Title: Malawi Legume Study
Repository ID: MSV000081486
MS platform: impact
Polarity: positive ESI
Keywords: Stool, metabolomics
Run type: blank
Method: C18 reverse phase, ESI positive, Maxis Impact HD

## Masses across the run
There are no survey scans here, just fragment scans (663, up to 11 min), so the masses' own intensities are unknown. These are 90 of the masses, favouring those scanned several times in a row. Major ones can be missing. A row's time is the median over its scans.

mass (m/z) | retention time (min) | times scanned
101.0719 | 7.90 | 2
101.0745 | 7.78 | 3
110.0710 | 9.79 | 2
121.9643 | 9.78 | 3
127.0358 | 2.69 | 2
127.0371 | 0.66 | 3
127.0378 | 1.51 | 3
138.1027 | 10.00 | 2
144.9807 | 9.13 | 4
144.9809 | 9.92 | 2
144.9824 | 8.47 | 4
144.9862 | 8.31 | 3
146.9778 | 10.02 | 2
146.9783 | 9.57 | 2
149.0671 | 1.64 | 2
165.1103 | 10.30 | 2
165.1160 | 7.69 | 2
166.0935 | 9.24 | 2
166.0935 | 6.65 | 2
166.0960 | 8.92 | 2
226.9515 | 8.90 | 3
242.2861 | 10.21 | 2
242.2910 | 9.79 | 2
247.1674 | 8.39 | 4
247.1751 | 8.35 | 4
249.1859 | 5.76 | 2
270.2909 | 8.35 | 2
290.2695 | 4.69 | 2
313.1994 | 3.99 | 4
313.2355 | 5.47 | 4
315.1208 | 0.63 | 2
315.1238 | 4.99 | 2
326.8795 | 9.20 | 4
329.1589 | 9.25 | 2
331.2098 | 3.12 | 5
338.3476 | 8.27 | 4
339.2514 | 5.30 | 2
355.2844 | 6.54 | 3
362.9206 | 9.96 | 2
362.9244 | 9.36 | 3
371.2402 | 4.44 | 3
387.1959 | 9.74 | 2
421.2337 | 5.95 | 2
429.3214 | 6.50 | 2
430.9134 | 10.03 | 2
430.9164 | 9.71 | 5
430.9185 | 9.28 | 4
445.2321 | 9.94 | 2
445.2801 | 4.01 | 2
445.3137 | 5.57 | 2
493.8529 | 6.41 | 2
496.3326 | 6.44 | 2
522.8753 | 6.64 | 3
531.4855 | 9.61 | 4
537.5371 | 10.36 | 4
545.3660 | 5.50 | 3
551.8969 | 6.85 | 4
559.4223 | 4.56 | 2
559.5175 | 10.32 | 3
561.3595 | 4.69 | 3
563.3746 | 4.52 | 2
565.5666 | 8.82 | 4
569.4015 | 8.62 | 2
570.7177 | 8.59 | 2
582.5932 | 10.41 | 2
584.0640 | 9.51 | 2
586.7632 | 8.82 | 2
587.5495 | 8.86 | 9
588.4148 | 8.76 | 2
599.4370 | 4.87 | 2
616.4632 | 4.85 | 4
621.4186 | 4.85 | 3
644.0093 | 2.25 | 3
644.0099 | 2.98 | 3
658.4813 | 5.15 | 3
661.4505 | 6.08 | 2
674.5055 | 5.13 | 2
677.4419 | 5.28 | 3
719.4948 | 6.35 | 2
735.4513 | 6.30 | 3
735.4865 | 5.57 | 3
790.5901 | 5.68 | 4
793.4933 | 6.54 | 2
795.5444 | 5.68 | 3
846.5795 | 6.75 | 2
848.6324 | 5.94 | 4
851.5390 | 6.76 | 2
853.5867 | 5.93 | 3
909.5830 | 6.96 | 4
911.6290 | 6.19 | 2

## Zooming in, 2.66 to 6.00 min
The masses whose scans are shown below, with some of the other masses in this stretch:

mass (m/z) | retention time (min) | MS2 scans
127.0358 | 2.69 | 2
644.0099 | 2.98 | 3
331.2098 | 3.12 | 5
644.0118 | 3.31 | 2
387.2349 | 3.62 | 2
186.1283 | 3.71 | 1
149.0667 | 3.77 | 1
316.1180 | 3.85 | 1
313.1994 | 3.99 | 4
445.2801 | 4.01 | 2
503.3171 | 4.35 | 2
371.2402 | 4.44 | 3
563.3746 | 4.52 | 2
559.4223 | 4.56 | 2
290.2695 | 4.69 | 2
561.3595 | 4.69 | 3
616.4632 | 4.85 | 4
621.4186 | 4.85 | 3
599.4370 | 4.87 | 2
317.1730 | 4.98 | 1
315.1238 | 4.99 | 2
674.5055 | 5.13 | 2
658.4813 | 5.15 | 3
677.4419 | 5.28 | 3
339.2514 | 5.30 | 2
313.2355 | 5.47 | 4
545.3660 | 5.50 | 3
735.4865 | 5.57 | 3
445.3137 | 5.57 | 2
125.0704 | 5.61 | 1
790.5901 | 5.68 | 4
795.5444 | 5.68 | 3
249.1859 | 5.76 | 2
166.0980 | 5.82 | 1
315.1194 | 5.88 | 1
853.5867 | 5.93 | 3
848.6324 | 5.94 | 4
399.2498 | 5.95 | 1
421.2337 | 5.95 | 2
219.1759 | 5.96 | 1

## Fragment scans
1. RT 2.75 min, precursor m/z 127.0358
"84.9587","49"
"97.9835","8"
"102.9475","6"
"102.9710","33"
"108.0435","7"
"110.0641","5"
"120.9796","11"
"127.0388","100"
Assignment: Reads as inorganic or metal-containing ion.

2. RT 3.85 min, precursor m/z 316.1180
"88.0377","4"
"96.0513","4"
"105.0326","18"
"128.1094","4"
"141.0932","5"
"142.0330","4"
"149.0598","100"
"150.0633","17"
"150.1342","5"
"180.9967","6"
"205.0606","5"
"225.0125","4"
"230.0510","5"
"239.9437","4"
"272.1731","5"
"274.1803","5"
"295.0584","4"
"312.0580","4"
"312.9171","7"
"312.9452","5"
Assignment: Ion formula probably C17H18NO5+.
Peaks: 149.0598: C9H9O2+; 105.0326: C7H5O+

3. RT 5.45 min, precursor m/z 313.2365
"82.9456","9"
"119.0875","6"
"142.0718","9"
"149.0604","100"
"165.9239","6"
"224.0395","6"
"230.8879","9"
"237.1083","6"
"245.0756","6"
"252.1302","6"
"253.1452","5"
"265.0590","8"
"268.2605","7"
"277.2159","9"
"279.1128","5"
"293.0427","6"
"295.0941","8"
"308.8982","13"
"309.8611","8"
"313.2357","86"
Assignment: Ion formula probably C18H33O4+. A better scan would help confirm this.
Peaks: 313.2357: C18H33O4+ (precursor); 277.2159: C18H29O2+ (2 H2O lost); 149.0604: C9H9O2+

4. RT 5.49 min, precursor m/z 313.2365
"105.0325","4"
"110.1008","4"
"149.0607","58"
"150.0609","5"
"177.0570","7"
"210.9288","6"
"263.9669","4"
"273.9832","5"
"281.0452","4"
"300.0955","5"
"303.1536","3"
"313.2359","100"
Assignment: Ion formula probably C18H33O4+. A better scan would help confirm this.
Peaks: 313.2359: C18H33O4+ (precursor); 149.0607: C9H9O2+; 105.0325: C7H5O+

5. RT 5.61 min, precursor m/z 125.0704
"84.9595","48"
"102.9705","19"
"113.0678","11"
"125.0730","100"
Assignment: Ion formula probably C6H9N2O+. A better scan would help confirm this.

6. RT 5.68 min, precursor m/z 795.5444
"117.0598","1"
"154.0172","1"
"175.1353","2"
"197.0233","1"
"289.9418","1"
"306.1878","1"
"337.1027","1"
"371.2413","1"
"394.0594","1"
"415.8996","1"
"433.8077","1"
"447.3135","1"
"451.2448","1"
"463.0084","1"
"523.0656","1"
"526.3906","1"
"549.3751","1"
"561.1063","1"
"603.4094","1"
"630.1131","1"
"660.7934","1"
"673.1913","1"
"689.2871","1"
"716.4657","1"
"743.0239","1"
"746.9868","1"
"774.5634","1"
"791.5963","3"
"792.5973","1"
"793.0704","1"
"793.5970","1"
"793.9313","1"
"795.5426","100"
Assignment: Ion formula probably C39H80NaO14+. Another ion of the same compound would help confirm this.

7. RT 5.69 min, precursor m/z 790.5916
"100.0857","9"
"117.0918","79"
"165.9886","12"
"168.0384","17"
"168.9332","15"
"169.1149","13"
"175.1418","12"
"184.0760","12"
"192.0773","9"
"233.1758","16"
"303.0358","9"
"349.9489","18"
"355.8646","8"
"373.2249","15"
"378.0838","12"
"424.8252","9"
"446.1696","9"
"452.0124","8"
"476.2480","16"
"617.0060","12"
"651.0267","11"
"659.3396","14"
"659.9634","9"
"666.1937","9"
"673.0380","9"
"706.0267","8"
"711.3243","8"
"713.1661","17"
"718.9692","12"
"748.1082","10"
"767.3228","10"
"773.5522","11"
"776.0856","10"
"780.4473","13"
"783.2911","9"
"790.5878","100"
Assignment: Ion formula probably C39H84NO14+. Another ion of the same compound would help confirm this.

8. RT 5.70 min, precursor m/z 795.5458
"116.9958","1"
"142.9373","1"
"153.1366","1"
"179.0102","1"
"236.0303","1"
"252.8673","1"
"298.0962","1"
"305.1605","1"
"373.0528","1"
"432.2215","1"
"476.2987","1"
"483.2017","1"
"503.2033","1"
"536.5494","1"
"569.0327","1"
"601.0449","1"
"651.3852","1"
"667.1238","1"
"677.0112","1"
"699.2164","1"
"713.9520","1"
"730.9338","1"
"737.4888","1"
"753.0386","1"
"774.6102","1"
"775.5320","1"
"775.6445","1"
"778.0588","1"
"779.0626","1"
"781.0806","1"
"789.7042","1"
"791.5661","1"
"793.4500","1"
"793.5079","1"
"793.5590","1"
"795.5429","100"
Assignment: Ion formula probably C39H80NaO14+. Another ion of the same compound would help confirm this.

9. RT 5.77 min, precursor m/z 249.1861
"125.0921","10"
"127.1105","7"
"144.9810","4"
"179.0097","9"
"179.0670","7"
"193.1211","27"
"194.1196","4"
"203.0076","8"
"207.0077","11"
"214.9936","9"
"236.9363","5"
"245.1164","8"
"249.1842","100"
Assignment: Ion formula C16H25O2+; adduct and structure open. A better scan would help confirm this.

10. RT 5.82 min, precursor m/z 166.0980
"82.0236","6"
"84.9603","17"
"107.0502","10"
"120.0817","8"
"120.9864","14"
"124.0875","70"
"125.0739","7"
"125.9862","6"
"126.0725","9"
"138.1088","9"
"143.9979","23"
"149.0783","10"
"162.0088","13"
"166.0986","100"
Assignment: Ion formula probably C8H12N3O+. A better scan would help confirm this.

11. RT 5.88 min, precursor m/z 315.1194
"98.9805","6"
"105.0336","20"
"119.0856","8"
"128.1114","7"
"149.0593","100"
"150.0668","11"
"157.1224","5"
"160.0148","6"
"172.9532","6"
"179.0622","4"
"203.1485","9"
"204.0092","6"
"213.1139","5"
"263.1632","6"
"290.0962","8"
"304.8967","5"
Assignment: Low-mass fragments fit 119.0856 C9H11+. Ranked ion formulas (unconfirmed): C13H19N2O7+ 0.15; C11H24O8P+ 0.09. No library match.

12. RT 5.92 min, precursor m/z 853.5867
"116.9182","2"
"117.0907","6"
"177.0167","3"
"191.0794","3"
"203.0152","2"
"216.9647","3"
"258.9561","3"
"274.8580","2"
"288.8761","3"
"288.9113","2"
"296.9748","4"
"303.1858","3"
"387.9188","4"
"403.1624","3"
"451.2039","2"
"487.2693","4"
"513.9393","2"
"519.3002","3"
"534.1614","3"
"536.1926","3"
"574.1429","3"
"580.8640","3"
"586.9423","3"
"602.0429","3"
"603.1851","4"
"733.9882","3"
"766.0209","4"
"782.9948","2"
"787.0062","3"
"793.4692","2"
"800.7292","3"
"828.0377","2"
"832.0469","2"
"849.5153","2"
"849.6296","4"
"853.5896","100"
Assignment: Ion formula C42H86NaO15+; adduct and structure open. Another ion of the same compound would help confirm this.

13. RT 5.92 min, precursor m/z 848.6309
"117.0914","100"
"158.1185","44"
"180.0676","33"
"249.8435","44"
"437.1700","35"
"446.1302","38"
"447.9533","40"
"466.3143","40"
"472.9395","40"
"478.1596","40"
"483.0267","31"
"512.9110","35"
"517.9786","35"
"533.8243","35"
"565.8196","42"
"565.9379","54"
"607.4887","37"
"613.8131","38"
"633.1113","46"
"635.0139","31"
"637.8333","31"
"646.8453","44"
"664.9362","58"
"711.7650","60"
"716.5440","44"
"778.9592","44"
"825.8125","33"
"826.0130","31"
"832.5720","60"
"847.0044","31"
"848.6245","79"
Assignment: Ion formula probably C42H90NO15+. Another ion of the same compound would help confirm this. Some main peaks are unassigned, so the spectrum may be mixed.

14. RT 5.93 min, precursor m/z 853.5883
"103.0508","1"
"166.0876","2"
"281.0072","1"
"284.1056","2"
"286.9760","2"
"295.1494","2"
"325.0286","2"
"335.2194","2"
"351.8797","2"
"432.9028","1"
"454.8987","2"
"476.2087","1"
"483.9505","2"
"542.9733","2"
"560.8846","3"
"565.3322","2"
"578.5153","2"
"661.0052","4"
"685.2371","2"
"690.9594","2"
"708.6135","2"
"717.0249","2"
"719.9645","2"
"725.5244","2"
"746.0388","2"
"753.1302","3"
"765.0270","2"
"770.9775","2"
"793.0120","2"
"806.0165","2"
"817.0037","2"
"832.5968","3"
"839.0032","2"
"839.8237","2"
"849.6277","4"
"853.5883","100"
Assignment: Ion formula C42H86NaO15+; adduct and structure open. Another ion of the same compound would help confirm this.

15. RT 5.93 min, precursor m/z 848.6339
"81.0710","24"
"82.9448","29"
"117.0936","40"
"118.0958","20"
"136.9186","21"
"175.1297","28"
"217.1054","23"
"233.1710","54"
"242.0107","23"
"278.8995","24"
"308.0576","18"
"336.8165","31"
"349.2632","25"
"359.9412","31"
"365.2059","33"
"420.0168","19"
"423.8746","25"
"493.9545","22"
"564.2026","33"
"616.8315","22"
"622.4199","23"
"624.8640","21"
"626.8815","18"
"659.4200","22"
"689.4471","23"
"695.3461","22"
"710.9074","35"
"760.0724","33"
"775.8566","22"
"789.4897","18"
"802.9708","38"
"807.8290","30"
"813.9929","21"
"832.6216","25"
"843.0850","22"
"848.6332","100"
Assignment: Ion formula probably C42H90NO15+. Another ion of the same compound would help confirm this. Some main peaks are unassigned, so the spectrum may be mixed.

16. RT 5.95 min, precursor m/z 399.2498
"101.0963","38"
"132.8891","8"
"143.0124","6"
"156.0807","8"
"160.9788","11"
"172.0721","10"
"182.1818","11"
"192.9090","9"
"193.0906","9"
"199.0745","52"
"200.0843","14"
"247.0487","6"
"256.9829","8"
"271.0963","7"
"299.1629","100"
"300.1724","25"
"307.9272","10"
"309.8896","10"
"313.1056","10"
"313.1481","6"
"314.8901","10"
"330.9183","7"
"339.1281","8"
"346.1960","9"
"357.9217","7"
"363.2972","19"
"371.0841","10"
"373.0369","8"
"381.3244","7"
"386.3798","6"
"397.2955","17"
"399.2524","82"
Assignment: Tentatively Tri(butoxyethyl)phosphate, CCCCOCCOP(=O)(OCCOCCCC)OCCOCCCC (C18H39O7P, [M+H]+).

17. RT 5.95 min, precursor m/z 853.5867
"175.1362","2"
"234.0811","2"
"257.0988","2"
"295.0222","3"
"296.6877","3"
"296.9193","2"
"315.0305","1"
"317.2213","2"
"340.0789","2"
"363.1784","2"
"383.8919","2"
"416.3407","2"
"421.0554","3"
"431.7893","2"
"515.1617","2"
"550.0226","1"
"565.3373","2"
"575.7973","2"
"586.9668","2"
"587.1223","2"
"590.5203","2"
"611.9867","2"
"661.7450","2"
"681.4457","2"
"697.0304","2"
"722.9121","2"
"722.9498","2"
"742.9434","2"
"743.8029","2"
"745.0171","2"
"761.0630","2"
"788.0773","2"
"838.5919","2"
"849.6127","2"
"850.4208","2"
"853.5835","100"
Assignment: Ion formula C42H86NaO15+; adduct and structure open. Another ion of the same compound would help confirm this.

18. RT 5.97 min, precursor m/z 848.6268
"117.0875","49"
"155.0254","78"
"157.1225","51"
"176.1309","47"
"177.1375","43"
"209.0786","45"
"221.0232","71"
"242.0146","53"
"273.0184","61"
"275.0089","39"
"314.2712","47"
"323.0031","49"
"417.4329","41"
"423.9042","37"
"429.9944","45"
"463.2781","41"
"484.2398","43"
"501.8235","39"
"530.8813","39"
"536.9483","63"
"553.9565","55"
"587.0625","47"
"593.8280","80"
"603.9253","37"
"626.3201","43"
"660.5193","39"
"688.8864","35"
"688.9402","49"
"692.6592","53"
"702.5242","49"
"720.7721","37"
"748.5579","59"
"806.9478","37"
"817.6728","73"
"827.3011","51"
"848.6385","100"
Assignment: Ion formula probably C42H90NO15+. Another ion of the same compound would help confirm this. Some main peaks are unassigned, so the spectrum may be mixed.

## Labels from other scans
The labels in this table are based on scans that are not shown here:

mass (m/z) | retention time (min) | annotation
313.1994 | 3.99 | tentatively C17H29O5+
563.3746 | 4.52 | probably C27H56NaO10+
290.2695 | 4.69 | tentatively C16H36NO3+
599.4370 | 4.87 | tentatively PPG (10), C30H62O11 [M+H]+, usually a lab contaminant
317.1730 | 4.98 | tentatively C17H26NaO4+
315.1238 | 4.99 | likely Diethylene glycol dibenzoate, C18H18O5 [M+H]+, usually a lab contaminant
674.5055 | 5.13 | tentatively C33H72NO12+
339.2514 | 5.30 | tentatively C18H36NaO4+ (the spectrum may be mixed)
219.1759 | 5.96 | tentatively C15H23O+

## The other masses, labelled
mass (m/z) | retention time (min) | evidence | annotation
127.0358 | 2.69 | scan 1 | probably an inorganic or metal-containing ion
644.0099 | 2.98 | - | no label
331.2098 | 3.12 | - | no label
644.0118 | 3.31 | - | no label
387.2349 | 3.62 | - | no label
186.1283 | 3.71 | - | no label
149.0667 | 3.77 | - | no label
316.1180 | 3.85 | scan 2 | tentatively C17H18NO5+
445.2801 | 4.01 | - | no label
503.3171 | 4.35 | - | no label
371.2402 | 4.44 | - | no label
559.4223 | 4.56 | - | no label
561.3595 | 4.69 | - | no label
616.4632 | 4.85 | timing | probably [M+NH4]+ of the molecule that gives 599.4370 (tentatively PPG (10)), usually a lab contaminant
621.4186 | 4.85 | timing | probably [M+Na]+ of the molecule that gives 599.4370 (tentatively PPG (10)), usually a lab contaminant
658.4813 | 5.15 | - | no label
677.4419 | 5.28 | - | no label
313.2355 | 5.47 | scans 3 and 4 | tentatively C18H33O4+
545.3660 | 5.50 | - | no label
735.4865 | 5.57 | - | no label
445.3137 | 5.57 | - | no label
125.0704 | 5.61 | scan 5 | tentatively C6H9N2O+
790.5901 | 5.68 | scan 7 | tentatively C39H84NO14+
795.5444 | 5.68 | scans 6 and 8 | tentatively C39H80NaO14+
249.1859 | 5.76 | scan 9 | probably C16H25O2+
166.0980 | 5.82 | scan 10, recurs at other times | tentatively C8H12N3O+ (perhaps background, or a peak's tail)
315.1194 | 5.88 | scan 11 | no label
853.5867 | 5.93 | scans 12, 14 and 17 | probably C42H86NaO15+
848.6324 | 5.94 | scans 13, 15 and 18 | tentatively C42H90NO15+ (the spectrum may be mixed)
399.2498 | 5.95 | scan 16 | tentatively Tri(butoxyethyl)phosphate, C18H39O7P [M+H]+, usually a lab contaminant
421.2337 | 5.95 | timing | probably [M+Na]+ of the molecule that gives 399.2498 (tentatively Tri(butoxyethyl)phosphate), usually a lab contaminant

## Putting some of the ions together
- At 4.87 min, 3 masses probably come from one molecule, tentatively PPG (10) (C30H62O11), usually a lab contaminant: 599.4370 [M+H]+, 621.4186 [M+Na]+ and 616.4632 [M+NH4]+.
- At 5.95 min, 2 masses probably come from one molecule, tentatively Tri(butoxyethyl)phosphate (C18H39O7P), usually a lab contaminant: 399.2498 [M+H]+ and 421.2337 [M+Na]+.